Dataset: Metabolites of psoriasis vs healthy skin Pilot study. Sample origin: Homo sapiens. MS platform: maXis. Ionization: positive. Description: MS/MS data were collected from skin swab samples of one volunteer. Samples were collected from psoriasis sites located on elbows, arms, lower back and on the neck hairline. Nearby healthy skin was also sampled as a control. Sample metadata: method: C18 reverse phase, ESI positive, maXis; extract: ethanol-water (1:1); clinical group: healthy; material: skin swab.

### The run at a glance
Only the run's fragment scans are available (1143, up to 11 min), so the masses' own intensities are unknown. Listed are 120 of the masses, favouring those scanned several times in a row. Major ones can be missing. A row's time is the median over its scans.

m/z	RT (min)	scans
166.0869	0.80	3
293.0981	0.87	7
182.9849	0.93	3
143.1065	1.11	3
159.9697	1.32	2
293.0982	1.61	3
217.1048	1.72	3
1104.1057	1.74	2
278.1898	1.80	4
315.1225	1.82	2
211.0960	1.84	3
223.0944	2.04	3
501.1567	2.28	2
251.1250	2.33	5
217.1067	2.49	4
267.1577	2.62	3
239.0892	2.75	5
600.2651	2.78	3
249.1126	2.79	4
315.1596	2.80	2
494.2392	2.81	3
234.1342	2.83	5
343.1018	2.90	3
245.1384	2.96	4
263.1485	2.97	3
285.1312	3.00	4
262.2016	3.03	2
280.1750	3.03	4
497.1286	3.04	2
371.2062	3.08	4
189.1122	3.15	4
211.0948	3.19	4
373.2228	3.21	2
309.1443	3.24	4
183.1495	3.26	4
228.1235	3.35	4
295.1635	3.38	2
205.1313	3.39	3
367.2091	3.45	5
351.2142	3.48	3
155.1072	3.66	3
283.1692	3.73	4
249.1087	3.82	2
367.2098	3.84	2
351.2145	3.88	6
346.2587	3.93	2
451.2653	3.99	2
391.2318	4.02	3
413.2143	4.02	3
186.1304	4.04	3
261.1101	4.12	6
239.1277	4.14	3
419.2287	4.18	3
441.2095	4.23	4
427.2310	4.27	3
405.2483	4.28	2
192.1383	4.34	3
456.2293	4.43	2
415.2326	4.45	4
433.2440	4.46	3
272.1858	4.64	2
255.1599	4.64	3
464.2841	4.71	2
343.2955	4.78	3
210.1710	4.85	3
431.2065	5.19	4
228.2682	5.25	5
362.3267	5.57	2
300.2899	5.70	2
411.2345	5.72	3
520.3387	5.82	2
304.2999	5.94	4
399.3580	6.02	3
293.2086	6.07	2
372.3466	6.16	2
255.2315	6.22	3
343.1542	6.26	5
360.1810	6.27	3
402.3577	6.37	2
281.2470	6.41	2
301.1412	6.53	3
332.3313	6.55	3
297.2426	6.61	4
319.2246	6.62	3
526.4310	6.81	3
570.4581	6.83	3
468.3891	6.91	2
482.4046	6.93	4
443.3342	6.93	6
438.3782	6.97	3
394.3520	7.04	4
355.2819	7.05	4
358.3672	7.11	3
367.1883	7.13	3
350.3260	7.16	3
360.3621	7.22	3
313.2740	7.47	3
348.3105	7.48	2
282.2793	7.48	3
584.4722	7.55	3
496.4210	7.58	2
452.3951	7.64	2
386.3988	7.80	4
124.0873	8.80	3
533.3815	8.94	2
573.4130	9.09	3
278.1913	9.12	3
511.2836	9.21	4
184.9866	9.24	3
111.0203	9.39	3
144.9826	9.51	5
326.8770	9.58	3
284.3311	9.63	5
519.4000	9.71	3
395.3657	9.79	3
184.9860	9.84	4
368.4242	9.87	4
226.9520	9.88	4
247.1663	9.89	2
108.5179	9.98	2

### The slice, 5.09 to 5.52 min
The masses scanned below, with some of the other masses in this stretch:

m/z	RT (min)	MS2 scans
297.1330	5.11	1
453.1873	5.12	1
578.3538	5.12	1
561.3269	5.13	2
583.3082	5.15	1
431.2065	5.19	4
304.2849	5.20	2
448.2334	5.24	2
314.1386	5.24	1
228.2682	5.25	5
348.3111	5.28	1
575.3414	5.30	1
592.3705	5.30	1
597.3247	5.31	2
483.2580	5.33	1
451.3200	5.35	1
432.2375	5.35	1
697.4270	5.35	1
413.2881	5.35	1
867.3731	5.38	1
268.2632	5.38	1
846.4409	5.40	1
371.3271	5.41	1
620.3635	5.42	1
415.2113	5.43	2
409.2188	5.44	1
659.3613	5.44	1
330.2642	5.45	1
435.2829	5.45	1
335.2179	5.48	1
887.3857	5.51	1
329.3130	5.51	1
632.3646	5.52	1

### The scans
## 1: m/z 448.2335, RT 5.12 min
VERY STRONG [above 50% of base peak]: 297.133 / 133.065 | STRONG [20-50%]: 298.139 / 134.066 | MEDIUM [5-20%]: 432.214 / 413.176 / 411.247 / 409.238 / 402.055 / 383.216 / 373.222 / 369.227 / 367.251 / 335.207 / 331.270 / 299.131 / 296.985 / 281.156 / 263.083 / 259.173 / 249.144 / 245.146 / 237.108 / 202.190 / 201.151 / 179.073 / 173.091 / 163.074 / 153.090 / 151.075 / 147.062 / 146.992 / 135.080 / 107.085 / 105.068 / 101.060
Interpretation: Tentative composition C24H34NO7+.
Peaks: 432.214: C24H32O7+•; 299.131: C21H17NO+•; 297.133: C15H21O6+; 201.151: C14H19N+•; 179.073: C13H9N+•; 151.075: C9H11O2+; 146.992: C4H3O6+; 135.080: C9H11O+; 133.065: C9H9O+; 107.085: C8H11+; 101.060: C5H9O2+

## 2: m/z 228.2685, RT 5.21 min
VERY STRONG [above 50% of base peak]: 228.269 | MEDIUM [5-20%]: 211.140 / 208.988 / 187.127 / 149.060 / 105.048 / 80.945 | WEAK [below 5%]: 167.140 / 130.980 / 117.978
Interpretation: Tentative composition C15H34N+.

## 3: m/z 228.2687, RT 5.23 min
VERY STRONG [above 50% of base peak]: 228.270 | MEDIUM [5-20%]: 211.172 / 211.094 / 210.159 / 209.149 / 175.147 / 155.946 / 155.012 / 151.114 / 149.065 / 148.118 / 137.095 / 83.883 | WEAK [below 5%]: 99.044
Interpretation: Tentative composition C15H34N+.

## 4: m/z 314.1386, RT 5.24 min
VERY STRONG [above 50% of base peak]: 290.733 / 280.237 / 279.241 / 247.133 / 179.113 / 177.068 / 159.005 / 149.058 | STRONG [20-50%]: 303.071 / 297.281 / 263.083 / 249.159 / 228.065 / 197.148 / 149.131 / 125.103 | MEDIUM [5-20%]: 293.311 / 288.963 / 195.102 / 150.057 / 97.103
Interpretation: Tentative composition C18H20NO4+. Another ion of the same compound would help confirm this. Much of the strong signal is not assigned to this ion.

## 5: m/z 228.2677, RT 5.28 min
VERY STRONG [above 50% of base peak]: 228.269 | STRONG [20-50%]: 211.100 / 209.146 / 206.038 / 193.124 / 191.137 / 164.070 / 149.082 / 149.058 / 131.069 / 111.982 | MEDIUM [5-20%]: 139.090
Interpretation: Tentative composition C15H34N+. This scan alone may not settle the call. Much of the strong signal is not assigned to this ion.

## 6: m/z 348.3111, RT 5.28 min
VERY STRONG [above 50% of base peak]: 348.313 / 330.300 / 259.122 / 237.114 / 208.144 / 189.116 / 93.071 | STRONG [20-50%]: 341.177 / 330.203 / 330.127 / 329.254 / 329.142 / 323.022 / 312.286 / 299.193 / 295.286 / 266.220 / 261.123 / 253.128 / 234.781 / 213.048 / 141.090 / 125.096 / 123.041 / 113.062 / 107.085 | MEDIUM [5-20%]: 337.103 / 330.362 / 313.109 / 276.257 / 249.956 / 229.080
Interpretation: Precursor loses H2O to 330.300. Fragments with one fitting formula: 125.096 C8H13O+, 107.085 C8H11+. No formula scored well. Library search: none.

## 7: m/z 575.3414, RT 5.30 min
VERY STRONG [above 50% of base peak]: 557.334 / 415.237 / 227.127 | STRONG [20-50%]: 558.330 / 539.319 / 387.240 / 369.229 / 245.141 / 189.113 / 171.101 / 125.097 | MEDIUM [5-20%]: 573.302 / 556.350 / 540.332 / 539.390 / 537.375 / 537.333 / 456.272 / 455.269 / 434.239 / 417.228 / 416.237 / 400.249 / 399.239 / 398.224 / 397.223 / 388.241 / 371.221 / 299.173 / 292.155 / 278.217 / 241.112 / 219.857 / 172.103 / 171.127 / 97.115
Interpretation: Likely formula C29H50O11 ([M+H]+, ion C29H51O11+).
Peaks: 557.334: C29H49O10+ loss of H2O; 539.319: C29H47O9+ loss of 2 H2O; 399.239: C21H35O7+; 397.223: C21H33O7+; 369.229: C20H33O6+; 227.127: C12H19O4+; 189.113: C9H17O4+; 171.101: C9H15O3+; 125.097: C8H13O+

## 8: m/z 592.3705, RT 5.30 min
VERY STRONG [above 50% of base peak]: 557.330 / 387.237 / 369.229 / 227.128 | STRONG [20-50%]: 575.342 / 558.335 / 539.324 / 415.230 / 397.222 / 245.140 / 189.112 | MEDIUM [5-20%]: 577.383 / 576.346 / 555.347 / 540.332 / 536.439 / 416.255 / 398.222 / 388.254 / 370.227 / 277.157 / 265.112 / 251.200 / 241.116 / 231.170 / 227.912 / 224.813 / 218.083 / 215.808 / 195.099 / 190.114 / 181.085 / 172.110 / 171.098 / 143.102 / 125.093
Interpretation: Composition C29H54NO11+; not identified further. Another ion of the same compound would help confirm this.

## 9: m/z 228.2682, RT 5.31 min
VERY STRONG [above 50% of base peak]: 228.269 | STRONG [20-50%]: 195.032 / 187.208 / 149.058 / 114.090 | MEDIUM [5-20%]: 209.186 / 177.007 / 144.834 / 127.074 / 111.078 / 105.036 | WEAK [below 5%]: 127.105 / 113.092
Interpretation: Tentative composition C15H34N+. This scan alone may not settle the call. Much of the strong signal is not assigned to this ion.

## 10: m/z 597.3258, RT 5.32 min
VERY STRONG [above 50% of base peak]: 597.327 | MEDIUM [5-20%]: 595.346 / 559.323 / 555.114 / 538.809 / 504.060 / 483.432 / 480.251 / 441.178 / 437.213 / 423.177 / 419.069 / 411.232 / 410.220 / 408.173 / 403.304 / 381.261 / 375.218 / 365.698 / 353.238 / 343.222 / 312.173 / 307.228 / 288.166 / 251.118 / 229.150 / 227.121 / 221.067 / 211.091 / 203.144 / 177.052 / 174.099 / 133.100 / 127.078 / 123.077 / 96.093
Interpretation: Elutes with scan 7, and together they fit one molecule, C29H50O11, as [M+H]+ there and [M+Na]+ here. The ion is then C29H50NaO11+.

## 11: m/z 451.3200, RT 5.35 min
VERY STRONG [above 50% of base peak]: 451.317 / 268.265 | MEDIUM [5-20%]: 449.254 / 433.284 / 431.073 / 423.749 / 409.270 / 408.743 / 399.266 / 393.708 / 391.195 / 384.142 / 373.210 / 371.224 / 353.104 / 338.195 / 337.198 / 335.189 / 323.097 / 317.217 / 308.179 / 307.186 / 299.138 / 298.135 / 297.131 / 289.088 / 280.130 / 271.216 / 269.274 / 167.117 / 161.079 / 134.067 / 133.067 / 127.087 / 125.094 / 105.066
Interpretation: Fragments with one fitting formula: 127.087 C6H11N2O+, 105.066 C3H9N2O2+. No formula scored well. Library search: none.

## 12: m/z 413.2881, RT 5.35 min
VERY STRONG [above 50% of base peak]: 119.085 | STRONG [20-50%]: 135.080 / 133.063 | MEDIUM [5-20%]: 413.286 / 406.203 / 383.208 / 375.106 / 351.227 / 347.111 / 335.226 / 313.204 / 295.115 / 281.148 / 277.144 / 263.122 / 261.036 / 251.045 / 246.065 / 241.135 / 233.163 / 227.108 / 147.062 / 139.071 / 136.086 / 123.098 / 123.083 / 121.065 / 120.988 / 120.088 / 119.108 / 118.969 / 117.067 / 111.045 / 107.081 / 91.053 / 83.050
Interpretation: Fragments with one fitting formula: 121.065 C8H9O+, 119.085 C9H11+, 107.081 C3H11N2O2+, 83.050 C5H7O+. Candidate ion formulas, none certain: C19H37N6O4+ 0.09. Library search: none.

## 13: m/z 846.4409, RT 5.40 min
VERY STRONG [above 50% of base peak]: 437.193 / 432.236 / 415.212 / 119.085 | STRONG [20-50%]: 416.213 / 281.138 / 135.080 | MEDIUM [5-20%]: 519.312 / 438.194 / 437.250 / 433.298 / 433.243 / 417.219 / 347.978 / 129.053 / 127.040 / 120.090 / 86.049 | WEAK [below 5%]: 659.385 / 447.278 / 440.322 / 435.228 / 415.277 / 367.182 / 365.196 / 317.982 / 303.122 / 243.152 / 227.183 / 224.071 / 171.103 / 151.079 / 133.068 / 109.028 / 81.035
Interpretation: Fragments with one fitting formula: 135.080 C9H11O+, 119.085 C9H11+. No formula scored well. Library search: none.

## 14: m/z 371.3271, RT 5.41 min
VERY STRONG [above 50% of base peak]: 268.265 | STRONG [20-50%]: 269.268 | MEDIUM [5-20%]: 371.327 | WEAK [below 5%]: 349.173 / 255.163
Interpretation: Tentative composition C21H43N2O3+. This scan alone may not settle the call.

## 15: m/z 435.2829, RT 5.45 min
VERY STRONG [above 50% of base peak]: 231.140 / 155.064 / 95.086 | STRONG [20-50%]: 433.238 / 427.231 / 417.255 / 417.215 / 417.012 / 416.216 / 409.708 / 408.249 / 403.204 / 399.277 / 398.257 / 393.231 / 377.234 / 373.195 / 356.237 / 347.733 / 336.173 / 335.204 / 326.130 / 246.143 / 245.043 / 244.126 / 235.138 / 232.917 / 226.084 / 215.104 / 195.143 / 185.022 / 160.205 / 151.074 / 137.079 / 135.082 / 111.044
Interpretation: Fragments with one fitting formula: 111.044 C6H7O2+, 95.086 C7H11+. No formula scored well. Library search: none.

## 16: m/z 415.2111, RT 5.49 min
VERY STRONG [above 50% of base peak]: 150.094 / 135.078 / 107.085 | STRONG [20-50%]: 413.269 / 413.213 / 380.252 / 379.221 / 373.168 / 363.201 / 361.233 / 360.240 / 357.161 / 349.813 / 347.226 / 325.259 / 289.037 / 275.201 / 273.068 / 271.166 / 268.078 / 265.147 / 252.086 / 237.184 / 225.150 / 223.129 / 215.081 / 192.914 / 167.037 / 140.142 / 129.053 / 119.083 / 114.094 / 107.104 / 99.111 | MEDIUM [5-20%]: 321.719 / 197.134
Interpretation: Tentative composition C24H31O6+. This scan alone may not settle the call. Much of the strong signal is not assigned to this ion.

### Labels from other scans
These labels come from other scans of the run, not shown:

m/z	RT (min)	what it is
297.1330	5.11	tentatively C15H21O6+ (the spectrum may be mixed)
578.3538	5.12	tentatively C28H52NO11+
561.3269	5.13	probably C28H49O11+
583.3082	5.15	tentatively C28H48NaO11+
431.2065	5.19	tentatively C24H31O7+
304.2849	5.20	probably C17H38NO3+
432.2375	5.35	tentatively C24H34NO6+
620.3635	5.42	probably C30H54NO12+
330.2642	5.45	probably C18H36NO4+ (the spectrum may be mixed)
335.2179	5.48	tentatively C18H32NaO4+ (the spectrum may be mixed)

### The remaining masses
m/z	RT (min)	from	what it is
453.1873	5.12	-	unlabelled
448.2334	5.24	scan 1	tentatively C24H34NO7+
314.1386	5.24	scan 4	tentatively C18H20NO4+ (the spectrum may be mixed)
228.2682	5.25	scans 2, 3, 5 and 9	tentatively C15H34N+
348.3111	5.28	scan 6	unlabelled
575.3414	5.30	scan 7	probably C29H50O11 [M+H]+
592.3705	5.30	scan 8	probably C29H54NO11+
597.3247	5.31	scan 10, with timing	probably [M+Na]+ of the molecule that gives 575.3414 (C29H50O11)
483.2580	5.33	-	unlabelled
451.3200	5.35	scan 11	unlabelled
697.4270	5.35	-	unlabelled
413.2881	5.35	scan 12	unlabelled
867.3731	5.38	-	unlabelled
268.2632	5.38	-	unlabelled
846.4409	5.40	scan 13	unlabelled
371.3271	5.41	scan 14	tentatively C21H43N2O3+
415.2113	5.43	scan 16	tentatively C24H31O6+ (the spectrum may be mixed)
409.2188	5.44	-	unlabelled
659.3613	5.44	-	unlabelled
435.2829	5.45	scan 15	unlabelled
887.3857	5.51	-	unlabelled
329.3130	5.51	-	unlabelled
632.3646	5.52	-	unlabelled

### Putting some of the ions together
- At 5.30 min, 2 masses probably come from one molecule, C29H50O11: 575.3414 [M+H]+ and 597.3247 [M+Na]+.